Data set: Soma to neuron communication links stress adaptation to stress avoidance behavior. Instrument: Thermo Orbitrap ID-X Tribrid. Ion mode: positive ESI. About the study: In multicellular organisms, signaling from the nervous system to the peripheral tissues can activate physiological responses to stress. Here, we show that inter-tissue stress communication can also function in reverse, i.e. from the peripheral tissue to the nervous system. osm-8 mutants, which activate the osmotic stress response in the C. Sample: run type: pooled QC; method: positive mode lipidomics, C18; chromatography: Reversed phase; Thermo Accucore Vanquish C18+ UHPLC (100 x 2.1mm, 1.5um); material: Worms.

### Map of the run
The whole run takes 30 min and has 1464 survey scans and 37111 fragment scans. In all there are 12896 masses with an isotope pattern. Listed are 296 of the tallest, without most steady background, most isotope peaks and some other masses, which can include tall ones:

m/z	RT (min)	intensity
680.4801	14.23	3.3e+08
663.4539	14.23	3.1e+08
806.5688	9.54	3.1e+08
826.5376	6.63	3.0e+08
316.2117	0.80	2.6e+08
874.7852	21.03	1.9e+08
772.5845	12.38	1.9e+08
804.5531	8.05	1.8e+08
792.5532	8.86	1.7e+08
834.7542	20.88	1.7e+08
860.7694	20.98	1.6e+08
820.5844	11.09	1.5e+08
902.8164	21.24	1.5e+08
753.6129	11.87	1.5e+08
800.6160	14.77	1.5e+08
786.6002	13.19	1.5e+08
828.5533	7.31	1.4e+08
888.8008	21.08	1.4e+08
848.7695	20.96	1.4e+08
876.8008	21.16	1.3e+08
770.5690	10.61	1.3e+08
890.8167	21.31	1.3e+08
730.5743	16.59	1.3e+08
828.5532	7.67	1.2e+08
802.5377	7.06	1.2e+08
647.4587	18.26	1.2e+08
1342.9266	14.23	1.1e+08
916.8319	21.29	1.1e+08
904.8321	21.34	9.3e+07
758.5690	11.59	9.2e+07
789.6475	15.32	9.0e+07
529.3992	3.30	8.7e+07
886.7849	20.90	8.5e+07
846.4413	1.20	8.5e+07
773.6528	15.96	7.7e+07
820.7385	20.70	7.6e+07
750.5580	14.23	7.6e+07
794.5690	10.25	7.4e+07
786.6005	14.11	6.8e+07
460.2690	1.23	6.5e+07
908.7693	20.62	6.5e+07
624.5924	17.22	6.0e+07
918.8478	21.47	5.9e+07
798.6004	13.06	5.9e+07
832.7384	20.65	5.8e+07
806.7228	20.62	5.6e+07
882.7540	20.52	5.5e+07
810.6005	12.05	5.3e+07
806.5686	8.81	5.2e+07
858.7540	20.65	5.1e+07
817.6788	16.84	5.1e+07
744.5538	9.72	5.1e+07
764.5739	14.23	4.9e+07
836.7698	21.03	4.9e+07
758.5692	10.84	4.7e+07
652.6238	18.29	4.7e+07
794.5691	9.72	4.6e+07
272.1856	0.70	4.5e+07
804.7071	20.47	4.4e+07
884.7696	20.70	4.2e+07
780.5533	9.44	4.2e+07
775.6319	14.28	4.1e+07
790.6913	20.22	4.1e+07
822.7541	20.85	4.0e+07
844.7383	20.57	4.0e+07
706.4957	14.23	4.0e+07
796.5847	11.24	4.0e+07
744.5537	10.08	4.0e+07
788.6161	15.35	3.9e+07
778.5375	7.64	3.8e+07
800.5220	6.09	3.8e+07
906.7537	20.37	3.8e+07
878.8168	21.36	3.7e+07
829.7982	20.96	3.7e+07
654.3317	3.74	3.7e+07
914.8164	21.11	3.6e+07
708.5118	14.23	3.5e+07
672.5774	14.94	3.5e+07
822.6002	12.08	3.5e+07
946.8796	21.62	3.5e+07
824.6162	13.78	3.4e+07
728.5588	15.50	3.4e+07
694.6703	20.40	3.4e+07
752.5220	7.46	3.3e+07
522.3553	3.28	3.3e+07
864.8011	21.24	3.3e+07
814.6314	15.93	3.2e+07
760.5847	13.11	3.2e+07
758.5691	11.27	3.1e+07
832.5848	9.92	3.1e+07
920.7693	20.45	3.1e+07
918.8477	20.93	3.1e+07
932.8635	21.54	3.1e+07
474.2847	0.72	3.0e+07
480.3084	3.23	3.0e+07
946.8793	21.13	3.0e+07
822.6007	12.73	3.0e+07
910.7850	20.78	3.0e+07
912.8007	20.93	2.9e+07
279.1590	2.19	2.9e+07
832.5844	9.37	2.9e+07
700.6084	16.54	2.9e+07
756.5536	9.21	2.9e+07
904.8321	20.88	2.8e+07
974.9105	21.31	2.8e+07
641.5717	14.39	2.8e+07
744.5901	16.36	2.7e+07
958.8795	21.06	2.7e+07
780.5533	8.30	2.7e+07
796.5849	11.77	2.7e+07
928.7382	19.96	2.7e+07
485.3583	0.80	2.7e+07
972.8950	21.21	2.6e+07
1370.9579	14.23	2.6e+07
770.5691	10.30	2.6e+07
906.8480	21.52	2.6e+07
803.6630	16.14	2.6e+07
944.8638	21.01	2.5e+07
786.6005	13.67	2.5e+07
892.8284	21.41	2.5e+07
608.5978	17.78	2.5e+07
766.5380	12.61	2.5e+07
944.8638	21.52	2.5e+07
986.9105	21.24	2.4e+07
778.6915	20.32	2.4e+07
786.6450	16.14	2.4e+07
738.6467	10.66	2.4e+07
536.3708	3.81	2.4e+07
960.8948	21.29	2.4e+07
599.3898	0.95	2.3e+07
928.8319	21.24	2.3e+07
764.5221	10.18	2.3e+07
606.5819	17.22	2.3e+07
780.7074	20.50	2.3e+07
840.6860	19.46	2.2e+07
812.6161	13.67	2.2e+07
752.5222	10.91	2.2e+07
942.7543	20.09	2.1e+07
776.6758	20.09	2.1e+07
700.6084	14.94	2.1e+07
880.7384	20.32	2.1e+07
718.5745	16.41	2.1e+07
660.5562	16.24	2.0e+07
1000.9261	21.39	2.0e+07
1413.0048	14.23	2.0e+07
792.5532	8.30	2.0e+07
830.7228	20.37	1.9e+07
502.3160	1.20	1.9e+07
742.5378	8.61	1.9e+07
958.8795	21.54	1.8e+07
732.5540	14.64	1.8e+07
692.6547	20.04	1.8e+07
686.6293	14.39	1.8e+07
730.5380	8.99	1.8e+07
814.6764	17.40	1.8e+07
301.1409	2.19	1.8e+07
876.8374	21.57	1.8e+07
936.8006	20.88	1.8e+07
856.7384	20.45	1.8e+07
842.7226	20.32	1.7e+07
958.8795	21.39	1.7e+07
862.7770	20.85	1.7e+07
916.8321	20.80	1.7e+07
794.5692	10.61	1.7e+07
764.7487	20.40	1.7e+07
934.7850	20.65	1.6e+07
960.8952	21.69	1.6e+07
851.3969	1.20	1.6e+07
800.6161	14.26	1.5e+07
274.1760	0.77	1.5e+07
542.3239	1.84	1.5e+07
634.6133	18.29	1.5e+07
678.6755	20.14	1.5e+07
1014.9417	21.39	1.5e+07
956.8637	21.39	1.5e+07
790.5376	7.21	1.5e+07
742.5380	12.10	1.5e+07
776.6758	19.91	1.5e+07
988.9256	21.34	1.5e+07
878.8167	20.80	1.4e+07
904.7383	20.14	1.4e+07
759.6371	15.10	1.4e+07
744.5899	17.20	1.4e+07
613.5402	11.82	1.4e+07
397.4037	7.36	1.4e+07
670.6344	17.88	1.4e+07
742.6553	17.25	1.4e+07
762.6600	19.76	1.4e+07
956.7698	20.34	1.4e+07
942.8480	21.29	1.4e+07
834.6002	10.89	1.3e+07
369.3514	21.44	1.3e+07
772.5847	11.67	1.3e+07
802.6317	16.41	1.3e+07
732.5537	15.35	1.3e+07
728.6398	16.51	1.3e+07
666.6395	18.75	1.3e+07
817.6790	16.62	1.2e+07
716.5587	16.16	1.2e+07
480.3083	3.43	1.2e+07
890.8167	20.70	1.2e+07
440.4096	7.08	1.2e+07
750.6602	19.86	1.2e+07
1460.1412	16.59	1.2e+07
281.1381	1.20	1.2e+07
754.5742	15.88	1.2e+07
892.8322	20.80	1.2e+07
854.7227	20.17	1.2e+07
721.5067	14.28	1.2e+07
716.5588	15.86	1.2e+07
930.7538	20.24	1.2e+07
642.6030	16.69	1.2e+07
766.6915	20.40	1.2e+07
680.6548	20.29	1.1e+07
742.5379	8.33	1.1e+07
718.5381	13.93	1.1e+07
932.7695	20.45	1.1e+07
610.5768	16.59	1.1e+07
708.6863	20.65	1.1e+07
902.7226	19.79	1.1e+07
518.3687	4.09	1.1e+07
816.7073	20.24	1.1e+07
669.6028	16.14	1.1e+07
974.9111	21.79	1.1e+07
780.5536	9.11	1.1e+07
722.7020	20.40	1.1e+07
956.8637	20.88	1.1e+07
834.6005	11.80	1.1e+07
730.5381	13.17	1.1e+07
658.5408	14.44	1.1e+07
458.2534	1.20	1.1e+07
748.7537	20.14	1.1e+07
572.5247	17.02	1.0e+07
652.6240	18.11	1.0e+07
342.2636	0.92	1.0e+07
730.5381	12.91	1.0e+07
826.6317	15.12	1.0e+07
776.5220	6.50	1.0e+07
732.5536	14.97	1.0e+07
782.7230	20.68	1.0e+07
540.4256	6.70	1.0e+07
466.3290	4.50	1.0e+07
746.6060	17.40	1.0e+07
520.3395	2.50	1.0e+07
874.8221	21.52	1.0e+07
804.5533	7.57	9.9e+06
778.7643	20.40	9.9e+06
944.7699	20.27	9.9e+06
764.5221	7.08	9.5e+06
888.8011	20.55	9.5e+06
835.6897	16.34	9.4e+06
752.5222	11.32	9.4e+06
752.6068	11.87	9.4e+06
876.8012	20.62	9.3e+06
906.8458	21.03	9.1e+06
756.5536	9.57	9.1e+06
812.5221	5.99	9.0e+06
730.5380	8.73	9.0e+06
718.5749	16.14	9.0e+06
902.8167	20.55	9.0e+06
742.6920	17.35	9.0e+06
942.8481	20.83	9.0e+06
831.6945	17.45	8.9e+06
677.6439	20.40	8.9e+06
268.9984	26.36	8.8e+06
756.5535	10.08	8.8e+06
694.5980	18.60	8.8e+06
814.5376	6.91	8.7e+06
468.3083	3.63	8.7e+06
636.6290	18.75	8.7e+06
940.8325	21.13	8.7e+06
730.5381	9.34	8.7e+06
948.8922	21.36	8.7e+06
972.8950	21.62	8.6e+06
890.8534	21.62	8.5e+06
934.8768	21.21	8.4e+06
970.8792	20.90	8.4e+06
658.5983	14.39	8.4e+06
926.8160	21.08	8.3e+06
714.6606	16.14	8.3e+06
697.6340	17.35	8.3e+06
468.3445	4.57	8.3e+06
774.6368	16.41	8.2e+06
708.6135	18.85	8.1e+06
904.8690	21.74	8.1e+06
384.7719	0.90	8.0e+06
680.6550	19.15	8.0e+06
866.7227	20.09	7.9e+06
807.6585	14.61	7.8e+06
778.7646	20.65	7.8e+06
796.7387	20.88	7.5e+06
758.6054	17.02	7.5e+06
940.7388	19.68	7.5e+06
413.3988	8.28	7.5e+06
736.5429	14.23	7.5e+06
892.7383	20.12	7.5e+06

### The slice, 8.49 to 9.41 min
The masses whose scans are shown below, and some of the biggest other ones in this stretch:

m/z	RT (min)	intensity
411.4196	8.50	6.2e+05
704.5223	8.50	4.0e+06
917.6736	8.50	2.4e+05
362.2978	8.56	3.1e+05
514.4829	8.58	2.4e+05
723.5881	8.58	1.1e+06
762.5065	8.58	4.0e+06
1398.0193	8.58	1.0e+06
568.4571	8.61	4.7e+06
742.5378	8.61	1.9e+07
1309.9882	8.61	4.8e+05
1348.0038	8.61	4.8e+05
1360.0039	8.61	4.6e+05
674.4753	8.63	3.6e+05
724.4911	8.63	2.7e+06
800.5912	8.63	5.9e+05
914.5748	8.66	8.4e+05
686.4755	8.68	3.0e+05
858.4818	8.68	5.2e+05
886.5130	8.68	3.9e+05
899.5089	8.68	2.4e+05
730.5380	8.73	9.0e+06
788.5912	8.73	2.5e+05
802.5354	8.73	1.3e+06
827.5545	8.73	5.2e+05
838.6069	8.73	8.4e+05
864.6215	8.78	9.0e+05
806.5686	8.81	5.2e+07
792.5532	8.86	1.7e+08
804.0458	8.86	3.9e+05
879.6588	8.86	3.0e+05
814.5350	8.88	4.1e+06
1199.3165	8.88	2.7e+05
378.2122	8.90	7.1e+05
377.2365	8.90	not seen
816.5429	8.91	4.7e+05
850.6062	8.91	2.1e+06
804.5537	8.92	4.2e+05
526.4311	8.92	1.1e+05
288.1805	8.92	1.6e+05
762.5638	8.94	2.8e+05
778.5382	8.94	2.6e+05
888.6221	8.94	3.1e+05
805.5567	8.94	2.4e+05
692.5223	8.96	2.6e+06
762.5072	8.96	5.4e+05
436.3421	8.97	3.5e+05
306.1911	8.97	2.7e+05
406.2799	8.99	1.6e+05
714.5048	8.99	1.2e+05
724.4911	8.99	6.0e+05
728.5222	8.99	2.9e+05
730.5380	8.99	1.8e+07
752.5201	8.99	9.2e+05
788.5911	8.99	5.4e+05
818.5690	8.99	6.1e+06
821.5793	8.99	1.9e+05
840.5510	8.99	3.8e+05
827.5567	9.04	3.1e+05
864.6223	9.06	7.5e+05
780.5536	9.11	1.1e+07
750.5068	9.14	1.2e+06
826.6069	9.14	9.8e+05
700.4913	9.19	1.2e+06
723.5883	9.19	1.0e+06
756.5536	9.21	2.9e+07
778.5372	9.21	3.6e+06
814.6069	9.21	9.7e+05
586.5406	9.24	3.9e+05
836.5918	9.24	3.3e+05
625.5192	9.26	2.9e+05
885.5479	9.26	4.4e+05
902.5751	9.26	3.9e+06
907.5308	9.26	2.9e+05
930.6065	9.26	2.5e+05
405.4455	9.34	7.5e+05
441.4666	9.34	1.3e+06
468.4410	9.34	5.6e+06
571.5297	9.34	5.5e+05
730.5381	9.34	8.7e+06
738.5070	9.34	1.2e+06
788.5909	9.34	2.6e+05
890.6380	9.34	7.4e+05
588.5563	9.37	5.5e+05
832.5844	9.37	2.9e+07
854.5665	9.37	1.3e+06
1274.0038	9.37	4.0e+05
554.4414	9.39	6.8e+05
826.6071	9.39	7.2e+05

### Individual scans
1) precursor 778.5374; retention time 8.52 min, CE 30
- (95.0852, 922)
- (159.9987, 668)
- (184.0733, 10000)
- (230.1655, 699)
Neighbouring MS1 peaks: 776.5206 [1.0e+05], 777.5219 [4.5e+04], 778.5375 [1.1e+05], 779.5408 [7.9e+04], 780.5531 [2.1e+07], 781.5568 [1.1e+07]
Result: Ion C44H77NO8P+, likely [M+H]+ of C44H76NO8P; structure open. (p = 0.90). Class: Glycerophospholipids.
Peak formulas, by exact mass:
  184.0733: C5H15NO4P+
  95.0852: C7H11+

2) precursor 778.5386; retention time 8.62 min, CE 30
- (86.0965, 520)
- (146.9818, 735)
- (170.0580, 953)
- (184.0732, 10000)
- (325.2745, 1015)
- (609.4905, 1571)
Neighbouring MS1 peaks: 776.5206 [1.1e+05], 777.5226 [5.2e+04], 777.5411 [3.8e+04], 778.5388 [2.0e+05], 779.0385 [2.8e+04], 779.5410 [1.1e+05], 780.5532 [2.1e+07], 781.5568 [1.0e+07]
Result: Ion formula probably C44H77NO8P+.
Peak formulas, by exact mass:
  609.4905: C43H63NO+•
  184.0732: C5H15NO4P+
  170.0580: C4H13NO4P+
  86.0965: C5H12N+

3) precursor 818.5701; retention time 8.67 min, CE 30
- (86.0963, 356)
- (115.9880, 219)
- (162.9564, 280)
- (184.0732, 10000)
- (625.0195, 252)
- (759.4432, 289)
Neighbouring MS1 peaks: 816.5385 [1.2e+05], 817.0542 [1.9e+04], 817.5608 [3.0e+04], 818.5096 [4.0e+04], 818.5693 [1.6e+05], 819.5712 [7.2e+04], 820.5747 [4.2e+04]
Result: Composition C47H81NO8P+; not identified further. (p = 0.94). Class: Glycerophospholipids.
Peak formulas, by exact mass:
  184.0732: C5H15NO4P+

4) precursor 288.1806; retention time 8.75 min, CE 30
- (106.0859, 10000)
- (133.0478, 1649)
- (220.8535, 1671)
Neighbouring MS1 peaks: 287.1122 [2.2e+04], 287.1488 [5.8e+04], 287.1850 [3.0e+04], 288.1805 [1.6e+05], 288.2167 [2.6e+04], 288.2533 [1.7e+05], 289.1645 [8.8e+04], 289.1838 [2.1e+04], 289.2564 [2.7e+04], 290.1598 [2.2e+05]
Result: Ion formula probably C14H26NO5+. (p = 0.64) The spectrum may be mixed.
Peak formulas, by exact mass:
  106.0859: C4H12NO2+

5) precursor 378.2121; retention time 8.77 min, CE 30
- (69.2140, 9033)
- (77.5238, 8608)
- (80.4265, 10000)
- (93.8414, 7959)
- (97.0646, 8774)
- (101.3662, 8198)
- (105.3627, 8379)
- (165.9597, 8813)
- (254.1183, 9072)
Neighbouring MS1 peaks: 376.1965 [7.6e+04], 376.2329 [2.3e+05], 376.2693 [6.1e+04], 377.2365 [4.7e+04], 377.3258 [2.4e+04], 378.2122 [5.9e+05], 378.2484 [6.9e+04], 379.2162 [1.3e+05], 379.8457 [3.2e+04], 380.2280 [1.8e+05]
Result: Composition C17H32NO8+; not identified further. A better scan would help confirm this. Much of the strong signal is not assigned to this ion.

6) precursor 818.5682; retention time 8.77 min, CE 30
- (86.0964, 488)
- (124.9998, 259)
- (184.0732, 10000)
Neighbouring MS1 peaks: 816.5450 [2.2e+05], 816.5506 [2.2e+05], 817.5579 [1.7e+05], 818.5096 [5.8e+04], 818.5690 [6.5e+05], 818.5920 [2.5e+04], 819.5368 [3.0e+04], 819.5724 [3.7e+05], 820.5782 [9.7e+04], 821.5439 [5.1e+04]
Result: Composition C47H81NO8P+; not identified further. (p = 0.94). Class: Glycerophospholipids.
Peak formulas, by exact mass:
  184.0732: C5H15NO4P+
  86.0964: C5H12N+

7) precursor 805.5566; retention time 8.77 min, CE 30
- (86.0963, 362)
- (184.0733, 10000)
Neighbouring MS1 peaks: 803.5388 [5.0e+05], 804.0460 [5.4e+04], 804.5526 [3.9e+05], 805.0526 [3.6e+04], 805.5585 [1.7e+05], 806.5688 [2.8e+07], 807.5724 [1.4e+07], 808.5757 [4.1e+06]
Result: Lipid PC 38:7 (C46H78NO8P, [M+H]+); chains and positions are not fixed. The selected precursor is its M+1 isotope peak. (p = 0.92)

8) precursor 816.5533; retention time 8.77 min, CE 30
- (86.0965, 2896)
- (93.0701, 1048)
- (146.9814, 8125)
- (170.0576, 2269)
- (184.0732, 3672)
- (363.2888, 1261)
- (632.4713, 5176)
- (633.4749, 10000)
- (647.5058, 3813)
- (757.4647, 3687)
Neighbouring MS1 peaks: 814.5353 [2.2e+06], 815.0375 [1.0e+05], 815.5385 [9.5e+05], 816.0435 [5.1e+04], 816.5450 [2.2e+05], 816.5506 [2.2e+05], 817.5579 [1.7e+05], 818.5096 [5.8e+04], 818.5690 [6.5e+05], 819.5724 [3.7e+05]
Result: Ion formula probably C47H79NO8P+. The spectrum may be mixed.
Peak formulas, by exact mass:
  647.5058: C46H65NO+•
  633.4749: C41H63NO4+•
  363.2888: C23H39O3+
  184.0732: C5H15NO4P+
  170.0576: C4H13NO4P+
  93.0701: C7H9+
  86.0965: C5H12N+

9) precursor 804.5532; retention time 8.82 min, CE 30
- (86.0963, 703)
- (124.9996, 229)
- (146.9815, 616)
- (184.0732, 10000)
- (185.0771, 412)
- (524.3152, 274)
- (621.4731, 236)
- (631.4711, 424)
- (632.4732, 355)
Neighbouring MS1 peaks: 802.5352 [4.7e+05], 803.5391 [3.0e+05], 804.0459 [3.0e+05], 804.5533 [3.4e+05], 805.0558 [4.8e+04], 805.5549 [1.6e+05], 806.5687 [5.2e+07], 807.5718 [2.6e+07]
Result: Lipid PC 38:7 (C46H78NO8P, [M+H]+); chains and positions are not fixed. (p = 0.98).
Peak formulas, by exact mass:
  184.0732: C5H15NO4P+
  86.0963: C5H12N+

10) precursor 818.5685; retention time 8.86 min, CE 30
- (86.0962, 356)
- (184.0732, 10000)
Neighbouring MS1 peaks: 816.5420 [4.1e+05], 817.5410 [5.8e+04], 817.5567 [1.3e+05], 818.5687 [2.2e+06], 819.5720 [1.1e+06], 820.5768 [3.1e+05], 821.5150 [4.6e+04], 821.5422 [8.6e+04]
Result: Ion C47H81NO8P+, likely [M+H]+ of C47H80NO8P; structure open. (p = 0.94). Class: Glycerophospholipids.
Peak formulas, by exact mass:
  184.0732: C5H15NO4P+

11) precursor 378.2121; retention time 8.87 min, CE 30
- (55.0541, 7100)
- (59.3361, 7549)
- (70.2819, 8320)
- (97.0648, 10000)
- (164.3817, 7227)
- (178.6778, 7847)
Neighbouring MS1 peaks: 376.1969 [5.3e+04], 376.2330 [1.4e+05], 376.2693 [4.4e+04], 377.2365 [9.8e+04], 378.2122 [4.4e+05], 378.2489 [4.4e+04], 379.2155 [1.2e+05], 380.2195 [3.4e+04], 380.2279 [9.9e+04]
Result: Ion formula probably C17H32NO8+. A better scan would help confirm this. Much of the strong signal is not assigned to this ion.

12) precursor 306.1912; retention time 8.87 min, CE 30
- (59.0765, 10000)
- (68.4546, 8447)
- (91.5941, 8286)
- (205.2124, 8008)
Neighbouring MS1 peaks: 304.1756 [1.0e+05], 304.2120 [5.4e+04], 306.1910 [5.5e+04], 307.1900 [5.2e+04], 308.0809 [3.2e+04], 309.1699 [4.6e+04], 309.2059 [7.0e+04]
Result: Ion formula probably C14H28NO6+. A better scan would help confirm this. Much of the strong signal is not assigned to this ion.

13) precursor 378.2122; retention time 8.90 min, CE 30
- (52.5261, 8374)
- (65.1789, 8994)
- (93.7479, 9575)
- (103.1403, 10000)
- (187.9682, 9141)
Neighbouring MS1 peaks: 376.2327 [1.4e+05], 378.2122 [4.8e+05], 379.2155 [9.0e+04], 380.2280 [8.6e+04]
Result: Ion formula probably C17H32NO8+. A better scan would help confirm this. Much of the strong signal is not assigned to this ion.

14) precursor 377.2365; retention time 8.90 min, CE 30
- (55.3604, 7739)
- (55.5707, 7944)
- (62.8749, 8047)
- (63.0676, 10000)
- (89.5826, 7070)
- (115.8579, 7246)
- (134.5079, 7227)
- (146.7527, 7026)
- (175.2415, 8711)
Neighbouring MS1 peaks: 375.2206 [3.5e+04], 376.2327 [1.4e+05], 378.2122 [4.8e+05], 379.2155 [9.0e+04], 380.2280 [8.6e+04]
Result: Ion formula probably C18H34NO7+. The selected precursor is its M+1 isotope peak.

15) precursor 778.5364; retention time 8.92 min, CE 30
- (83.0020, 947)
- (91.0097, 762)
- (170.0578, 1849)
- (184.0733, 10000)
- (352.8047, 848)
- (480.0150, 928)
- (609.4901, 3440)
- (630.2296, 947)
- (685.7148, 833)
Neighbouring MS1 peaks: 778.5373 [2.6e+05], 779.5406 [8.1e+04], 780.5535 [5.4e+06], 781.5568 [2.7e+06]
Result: PC 36:6, C44H76NO8P, [M+H]+; phosphatidylcholine by its class-specific fragments.
Peak formulas, by exact mass:
  609.4901: C43H63NO+•
  184.0733: C5H15NO4P+
  170.0578: C4H13NO4P+

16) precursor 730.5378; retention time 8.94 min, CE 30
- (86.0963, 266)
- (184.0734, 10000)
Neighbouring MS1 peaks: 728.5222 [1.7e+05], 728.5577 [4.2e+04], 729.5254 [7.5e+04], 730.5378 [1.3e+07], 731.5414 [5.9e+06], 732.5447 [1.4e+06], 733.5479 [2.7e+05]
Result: Composition C40H77NO8P+; not identified further. (p = 1.00). Class: Glycerophospholipids.
Peak formulas, by exact mass:
  184.0734: C5H15NO4P+

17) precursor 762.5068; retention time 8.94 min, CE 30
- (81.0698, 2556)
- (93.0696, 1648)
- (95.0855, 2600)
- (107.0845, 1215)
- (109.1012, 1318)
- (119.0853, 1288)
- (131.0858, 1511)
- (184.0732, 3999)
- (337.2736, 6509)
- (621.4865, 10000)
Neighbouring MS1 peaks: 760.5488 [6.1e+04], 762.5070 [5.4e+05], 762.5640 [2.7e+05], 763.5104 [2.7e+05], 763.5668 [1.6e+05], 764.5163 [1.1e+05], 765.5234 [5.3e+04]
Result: Composition C43H73NO8P+; not identified further. (p = 1.00). Class: Glycerophospholipids.
Peak formulas, by exact mass:
  621.4865: C41H65O4+
  337.2736: C21H37O3+
  184.0732: C5H15NO4P+
  131.0858: C10H11+
  119.0853: C9H11+
  109.1012: C8H13+
  107.0845: C8H11+
  95.0855: C7H11+
  93.0696: C7H9+
  81.0698: C6H9+

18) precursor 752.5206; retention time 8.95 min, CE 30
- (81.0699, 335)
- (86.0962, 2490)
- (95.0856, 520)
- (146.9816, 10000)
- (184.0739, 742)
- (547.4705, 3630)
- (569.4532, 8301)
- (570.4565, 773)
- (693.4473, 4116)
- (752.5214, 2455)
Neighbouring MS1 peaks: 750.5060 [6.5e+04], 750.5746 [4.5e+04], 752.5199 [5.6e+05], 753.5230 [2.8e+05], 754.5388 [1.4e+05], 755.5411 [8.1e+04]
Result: Ion C40H76NNaO8P+, likely [M+Na]+ of C40H76NO8P; structure open. (p = 0.97). Class: Glycerophospholipids.
Peak formulas, by exact mass:
  752.5214: precursor
  693.4473: C37H67NaO8P+ (C3H9N lost)
  547.4705: C35H63O4+
  146.9816: C2H5NaO4P+
  95.0856: C7H11+
  86.0962: C5H12N+

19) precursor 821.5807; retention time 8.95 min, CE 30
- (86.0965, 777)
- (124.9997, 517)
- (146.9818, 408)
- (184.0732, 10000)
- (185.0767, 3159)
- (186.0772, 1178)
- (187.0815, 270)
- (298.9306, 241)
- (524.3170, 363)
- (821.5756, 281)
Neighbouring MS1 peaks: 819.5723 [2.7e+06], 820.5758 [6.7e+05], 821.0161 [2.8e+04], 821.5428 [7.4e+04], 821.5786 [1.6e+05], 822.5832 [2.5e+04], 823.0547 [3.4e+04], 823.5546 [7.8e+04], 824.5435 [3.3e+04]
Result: A weak lead: PC 38:7, C46H78NO8P, [M+NH4]+. This ion alone may not settle the call. (p = 0.56).
Peak formulas, by exact mass:
  821.5756: precursor
  184.0732: C5H15NO4P+
  124.9997: C2H6O4P+
  86.0965: C5H12N+

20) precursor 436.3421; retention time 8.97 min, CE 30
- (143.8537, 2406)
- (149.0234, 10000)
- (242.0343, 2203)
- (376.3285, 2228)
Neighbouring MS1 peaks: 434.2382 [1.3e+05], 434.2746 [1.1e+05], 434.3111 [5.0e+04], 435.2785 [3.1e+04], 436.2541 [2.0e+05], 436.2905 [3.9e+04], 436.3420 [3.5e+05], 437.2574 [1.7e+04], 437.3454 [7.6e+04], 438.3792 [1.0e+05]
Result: Composition C26H46NO4+; not identified further. (p = 0.90). Class: Benzene and substituted derivatives.
Peak formulas, by exact mass:
  149.0234: C8H5O3+

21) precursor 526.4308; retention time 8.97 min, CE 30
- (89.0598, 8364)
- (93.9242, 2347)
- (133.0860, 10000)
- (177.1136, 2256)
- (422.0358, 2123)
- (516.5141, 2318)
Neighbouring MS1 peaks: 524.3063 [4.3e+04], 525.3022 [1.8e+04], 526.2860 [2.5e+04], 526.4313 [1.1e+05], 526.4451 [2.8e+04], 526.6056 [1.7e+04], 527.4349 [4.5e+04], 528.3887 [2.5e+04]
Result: Composition C27H60NO8+; not identified further. (p = 0.99) Class: Organooxygen compounds.

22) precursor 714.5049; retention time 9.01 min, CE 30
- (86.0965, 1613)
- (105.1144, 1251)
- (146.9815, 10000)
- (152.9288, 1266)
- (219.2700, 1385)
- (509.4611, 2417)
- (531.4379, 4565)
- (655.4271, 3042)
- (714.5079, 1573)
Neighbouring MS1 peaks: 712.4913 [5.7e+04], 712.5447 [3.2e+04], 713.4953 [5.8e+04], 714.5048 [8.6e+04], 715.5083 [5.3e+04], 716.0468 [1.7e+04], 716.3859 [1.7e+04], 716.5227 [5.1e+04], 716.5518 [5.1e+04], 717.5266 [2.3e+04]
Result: Ion C37H74NNaO8P+, likely [M+Na]+ of C37H74NO8P; structure open. (p = 0.93). Class: Glycerophospholipids.
Peak formulas, by exact mass:
  714.5079: precursor
  531.4379: C32H60NaO4+
  146.9815: C2H5NaO4P+
  86.0965: C5H12N+

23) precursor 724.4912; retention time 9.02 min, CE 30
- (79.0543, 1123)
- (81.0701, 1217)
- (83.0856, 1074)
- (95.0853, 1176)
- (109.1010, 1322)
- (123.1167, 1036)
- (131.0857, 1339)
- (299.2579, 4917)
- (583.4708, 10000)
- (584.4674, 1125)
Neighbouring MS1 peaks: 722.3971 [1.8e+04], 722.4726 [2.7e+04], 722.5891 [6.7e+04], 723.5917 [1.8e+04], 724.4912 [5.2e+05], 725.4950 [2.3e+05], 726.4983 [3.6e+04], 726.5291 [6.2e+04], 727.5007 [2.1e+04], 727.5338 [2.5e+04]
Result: [M+H]+ of PE 35:5, C40H70NO8P (rule-based lipid annotation).
Peak formulas, by exact mass:
  584.4674: C37H62NO4+
  583.4708: C38H63O4+
  299.2579: C18H35O3+
  131.0857: C10H11+
  123.1167: C9H15+
  109.1010: C8H13+
  95.0853: C7H11+
  83.0856: C6H11+
  81.0701: C6H9+
  79.0543: C6H7+

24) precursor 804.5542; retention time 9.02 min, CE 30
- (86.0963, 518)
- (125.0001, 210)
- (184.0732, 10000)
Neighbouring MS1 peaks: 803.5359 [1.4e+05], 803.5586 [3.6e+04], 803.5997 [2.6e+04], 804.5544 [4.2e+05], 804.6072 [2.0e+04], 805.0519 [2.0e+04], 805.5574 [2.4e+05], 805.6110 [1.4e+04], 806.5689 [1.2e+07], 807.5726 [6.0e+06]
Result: phosphatidylcholine; PC 38:7; C46H78NO8P; [M+H]+. Sum composition; the individual chains are not resolved.
Peak formulas, by exact mass:
  184.0732: C5H15NO4P+
  86.0963: C5H12N+

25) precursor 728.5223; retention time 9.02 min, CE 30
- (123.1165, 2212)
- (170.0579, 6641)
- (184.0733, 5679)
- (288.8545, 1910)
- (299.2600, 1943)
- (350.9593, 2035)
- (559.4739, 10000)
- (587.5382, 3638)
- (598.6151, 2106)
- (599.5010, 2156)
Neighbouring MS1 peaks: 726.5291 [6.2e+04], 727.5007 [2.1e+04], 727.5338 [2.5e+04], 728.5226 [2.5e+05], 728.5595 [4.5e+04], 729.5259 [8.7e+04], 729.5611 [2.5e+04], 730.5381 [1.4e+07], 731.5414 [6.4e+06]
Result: PC 32:3, C40H74NO8P, [M+H]+; phosphatidylcholine by its class-specific fragments. Sum composition; the individual chains are not resolved.
Peak formulas, by exact mass:
  599.5010: C39H67O4+
  587.5382: C39H71O3+
  559.4739: C39H61NO+•
  299.2600: C21H33N+•
  184.0733: C5H15NO4P+
  170.0579: C4H13NO4P+
  123.1165: C9H15+

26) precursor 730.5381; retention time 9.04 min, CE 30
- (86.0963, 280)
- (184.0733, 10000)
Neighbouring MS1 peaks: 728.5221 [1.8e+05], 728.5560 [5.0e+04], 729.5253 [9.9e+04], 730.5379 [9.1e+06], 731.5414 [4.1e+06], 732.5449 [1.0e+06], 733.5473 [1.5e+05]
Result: Composition C40H77NO8P+; not identified further. (p = 1.00). Class: Glycerophospholipids.
Peak formulas, by exact mass:
  184.0733: C5H15NO4P+

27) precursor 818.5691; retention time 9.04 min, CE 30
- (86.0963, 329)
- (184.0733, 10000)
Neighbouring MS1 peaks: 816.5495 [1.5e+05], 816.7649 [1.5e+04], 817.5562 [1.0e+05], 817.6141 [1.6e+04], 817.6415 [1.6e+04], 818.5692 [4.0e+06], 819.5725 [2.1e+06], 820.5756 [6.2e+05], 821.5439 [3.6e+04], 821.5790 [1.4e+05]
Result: Ion C47H81NO8P+, likely [M+H]+ of C47H80NO8P; structure open. (p = 0.94). Class: Glycerophospholipids.
Peak formulas, by exact mass:
  184.0733: C5H15NO4P+

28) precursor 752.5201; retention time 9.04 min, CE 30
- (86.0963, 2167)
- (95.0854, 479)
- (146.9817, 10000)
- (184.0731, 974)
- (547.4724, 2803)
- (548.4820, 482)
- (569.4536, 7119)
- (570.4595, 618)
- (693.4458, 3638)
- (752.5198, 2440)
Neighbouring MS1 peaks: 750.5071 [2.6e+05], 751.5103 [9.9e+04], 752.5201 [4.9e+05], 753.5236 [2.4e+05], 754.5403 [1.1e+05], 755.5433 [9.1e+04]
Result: Ion C40H76NNaO8P+, likely [M+Na]+ of C40H76NO8P; structure open. (p = 0.97). Class: Glycerophospholipids.
Peak formulas, by exact mass:
  752.5198: precursor
  693.4458: C37H67NaO8P+ (C3H9N lost)
  548.4820: C38H62NO+
  547.4724: C35H63O4+
  146.9817: C2H5NaO4P+
  95.0854: C7H11+
  86.0963: C5H12N+

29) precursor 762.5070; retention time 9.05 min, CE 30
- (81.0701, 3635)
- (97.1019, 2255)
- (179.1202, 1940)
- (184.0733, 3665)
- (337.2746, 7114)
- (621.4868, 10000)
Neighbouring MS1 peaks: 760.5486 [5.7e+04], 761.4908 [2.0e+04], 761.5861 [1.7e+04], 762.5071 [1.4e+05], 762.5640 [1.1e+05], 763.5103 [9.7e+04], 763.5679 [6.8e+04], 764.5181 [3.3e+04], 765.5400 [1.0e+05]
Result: Composition C43H73NO8P+; not identified further. (p = 0.99). Class: Glycerophospholipids.
Peak formulas, by exact mass:
  621.4868: C41H65O4+
  184.0733: C5H15NO4P+
  97.1019: C7H13+
  81.0701: C6H9+

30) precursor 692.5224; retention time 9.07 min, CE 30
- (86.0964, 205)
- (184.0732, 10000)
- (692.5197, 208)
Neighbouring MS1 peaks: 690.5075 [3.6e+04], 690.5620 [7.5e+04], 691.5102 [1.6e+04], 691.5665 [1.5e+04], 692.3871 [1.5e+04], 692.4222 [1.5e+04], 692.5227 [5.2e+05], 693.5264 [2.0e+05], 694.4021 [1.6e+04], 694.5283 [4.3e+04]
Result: Elutes with scan 22, and the two masses fit one molecule, C37H74NO8P, as [M+Na]+ there and [M+H]+ here. phosphatidylcholine; PC 29:0; C37H74NO8P; [M+H]+. Only the total of carbons and double bonds is known.
Peak formulas, by exact mass:
  692.5197: precursor
  184.0732: C5H15NO4P+

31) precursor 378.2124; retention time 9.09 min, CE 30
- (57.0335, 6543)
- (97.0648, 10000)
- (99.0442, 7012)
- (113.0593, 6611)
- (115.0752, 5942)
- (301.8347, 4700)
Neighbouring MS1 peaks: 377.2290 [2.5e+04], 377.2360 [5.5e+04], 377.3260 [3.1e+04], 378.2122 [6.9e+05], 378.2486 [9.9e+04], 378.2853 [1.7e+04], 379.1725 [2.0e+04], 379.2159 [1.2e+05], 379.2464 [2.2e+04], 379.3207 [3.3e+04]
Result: Composition C17H32NO8+; not identified further. (p = 0.98).
Peak formulas, by exact mass:
  115.0752: C6H11O2+
  113.0593: C6H9O2+
  99.0442: C5H7O2+
  97.0648: C6H9O+
  57.0335: C3H5O+

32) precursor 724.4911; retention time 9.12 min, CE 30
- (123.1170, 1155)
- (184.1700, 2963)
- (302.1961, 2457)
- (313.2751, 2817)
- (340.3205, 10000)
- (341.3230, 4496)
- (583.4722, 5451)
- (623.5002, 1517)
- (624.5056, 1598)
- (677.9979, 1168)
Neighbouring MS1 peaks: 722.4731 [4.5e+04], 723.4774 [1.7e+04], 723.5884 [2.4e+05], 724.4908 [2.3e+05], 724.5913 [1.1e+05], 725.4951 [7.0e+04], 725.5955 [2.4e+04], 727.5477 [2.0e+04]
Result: Lipid: PE 35:5 (C40H70NO8P, [M+H]+). Sum composition; the individual chains are not resolved.
Peak formulas, by exact mass:
  583.4722: C38H63O4+
  340.3205: C21H42NO2+
  313.2751: C22H35N+•
  302.1961: C15H28NO5+
  184.1700: C11H22NO+
  123.1170: C9H15+

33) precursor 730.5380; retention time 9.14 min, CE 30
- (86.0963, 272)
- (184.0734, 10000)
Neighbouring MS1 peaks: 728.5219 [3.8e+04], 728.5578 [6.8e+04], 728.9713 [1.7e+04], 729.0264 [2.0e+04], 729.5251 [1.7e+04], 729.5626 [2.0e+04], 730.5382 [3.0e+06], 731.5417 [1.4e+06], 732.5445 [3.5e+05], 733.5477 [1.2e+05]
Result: Composition C40H77NO8P+; not identified further. (p = 1.00). Class: Glycerophospholipids.
Peak formulas, by exact mass:
  184.0734: C5H15NO4P+

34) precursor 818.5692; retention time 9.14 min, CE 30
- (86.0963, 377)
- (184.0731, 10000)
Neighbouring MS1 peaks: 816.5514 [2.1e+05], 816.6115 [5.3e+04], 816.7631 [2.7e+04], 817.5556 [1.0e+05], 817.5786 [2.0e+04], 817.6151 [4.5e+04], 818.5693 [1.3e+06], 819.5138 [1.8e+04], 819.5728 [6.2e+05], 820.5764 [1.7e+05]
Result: Ion C47H81NO8P+, likely [M+H]+ of C47H80NO8P; structure open. (p = 0.94). Class: Glycerophospholipids.
Peak formulas, by exact mass:
  184.0731: C5H15NO4P+

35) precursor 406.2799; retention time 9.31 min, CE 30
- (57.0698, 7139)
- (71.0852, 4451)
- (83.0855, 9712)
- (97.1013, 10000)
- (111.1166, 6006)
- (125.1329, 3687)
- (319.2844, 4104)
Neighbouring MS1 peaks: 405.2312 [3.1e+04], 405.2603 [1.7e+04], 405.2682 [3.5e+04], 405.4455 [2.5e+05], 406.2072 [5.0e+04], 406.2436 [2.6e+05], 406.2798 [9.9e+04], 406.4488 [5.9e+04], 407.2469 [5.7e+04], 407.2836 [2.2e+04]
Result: Composition C20H40NO7+; not identified further. (p = 0.98).
Peak formulas, by exact mass:
  319.2844: C18H39O4+ (C2HNO3 lost)
  125.1329: C9H17+
  111.1166: C8H15+
  97.1013: C7H13+
  83.0855: C6H11+
  71.0852: C5H11+
  57.0698: C4H9+

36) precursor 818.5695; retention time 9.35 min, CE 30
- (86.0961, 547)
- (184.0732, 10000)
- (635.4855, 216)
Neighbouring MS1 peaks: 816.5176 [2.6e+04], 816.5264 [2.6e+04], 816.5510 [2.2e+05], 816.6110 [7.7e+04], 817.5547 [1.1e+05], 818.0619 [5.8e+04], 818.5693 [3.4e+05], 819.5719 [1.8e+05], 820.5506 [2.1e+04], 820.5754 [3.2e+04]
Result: Composition C47H81NO8P+; not identified further. (p = 0.94). Class: Glycerophospholipids.
Peak formulas, by exact mass:
  184.0732: C5H15NO4P+
  86.0961: C5H12N+

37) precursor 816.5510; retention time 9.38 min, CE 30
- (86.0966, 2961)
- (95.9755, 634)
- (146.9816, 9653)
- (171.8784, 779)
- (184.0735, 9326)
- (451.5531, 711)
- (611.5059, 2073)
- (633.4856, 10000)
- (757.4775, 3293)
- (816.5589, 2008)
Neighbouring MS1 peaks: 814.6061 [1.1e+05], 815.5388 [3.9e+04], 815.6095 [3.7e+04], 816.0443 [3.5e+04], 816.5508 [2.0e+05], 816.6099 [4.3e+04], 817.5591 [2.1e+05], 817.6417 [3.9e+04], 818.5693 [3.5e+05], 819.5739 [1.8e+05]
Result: Ion formula probably C45H80NNaO8P+. (p = 0.84). Class: Glycerophospholipids.
Peak formulas, by exact mass:
  816.5589: precursor
  757.4775: C42H71NaO8P+ (C3H9N lost)
  611.5059: C43H65NO+•
  146.9816: C2H5NaO4P+
  86.0966: C5H12N+

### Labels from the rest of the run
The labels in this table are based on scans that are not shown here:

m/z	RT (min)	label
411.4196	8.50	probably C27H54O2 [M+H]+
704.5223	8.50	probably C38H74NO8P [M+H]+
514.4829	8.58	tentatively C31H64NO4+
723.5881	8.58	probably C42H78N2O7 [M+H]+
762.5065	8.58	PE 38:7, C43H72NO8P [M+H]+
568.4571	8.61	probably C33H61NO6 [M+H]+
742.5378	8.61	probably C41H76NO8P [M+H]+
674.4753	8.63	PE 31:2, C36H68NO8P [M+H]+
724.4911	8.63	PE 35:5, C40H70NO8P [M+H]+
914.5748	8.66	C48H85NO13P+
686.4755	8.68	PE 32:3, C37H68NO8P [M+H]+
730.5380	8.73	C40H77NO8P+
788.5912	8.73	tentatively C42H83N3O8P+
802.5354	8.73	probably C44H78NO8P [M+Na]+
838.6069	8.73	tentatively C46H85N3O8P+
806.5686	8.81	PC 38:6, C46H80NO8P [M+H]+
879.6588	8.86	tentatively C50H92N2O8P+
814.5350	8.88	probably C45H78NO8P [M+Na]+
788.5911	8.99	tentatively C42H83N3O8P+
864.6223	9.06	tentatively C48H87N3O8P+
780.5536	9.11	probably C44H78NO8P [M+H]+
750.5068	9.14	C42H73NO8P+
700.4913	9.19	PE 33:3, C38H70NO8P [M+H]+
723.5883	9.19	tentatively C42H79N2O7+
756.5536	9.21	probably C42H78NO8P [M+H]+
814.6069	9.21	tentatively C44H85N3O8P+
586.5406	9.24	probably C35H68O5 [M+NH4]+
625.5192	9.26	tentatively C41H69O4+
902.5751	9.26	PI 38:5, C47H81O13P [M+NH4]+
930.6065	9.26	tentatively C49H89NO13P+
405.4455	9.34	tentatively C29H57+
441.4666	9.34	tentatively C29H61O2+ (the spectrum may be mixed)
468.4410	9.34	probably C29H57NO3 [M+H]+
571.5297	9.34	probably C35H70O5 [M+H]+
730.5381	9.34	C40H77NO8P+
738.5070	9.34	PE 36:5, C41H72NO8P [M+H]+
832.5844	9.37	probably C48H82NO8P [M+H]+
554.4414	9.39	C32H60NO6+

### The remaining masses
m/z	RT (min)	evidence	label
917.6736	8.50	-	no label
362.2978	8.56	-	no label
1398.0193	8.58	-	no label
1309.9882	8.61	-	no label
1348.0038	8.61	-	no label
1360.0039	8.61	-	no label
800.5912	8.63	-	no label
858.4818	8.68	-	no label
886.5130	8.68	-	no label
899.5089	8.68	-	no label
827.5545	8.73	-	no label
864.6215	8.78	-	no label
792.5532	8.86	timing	probably [M+H]+ of the molecule that gives 814.5350 (C45H78NO8P)
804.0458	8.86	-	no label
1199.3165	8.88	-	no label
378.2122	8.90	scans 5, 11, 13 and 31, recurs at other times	probably C17H32NO8+ (the spectrum may be mixed) (perhaps background, or a peak's tail)
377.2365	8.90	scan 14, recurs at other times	perhaps an isotope peak of C18H34NO7+ (not in the survey scan, so doubtful) (perhaps background, or a peak's tail)
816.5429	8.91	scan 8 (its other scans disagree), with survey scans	probably an isotope peak of 814.5350, and not the ion that its scan alone suggests
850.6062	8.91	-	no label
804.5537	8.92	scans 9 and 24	PC 38:7, C46H78NO8P [M+H]+
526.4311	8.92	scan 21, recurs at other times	C27H60NO8+ (perhaps background, or a peak's tail)
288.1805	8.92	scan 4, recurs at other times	tentatively C14H26NO5+ (the spectrum may be mixed) (perhaps background, or a peak's tail)
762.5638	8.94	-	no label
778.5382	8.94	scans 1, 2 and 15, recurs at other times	PC 36:6, C44H76NO8P [M+H]+ (perhaps background, or a peak's tail)
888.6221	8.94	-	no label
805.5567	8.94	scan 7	perhaps an isotope peak of C46H79NO8P+
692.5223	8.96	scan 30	PC 29:0, C37H74NO8P [M+H]+
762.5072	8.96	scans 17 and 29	C43H73NO8P+
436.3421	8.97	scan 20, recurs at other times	C26H46NO4+ (perhaps background, or a peak's tail)
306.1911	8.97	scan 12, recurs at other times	tentatively C14H28NO6+ (the spectrum may be mixed) (perhaps background, or a peak's tail)
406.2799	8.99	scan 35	C20H40NO7+
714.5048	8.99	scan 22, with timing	probably [M+Na]+ of the molecule that gives 692.5223 (PC 29:0)
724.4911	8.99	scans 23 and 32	PE 35:5, C40H70NO8P [M+H]+
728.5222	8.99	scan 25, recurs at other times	PC 32:3, C40H74NO8P [M+H]+ (perhaps background, or a peak's tail)
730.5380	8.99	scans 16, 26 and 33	C40H77NO8P+
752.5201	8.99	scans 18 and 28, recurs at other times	probably C40H76NO8P [M+Na]+ (perhaps background, or a peak's tail)
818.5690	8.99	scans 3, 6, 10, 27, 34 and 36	probably C47H80NO8P [M+H]+
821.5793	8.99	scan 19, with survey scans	probably an isotope peak of 818.5690, and not the ion that its scan alone suggests
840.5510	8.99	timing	probably [M+Na]+ of the molecule that gives 818.5690 (C47H80NO8P)
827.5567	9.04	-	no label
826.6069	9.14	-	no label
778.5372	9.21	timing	probably [M+Na]+ of the molecule that gives 756.5536 (C42H78NO8P)
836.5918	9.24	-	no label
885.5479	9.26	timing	probably [M+H]+ of the molecule that gives 902.5751 (PI 38:5)
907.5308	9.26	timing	probably [M+Na]+ of the molecule that gives 902.5751 (PI 38:5)
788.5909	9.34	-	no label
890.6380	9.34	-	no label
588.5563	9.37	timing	probably [M+NH4]+ of the molecule that gives 571.5297 (C35H70O5)
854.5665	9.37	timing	probably [M+Na]+ of the molecule that gives 832.5844 (C48H82NO8P)
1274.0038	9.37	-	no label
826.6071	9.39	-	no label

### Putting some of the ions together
- At 8.88 min, 2 masses probably come from one molecule, C45H78NO8P: 814.5350 [M+Na]+ and 792.5532 [M+H]+.
- At 8.96 min, 2 masses probably come from one molecule, PC 29:0 (C37H74NO8P): 692.5223 [M+H]+ and 714.5048 [M+Na]+.
- At 8.99 min, 2 masses probably come from one molecule, C47H80NO8P: 818.5690 [M+H]+ and 840.5510 [M+Na]+.
- At 9.21 min, 2 masses probably come from one molecule, C42H78NO8P: 756.5536 [M+H]+ and 778.5372 [M+Na]+.
- At 9.26 min, 3 masses probably come from one molecule, PI 38:5 (C47H81O13P): 902.5751 [M+NH4]+, 885.5479 [M+H]+ and 907.5308 [M+Na]+.
- At 9.34 min, 2 masses probably come from one molecule, C35H70O5: 571.5297 [M+H]+ and 588.5563 [M+NH4]+.
- At 9.37 min, 2 masses probably come from one molecule, C48H82NO8P: 832.5844 [M+H]+ and 854.5665 [M+Na]+.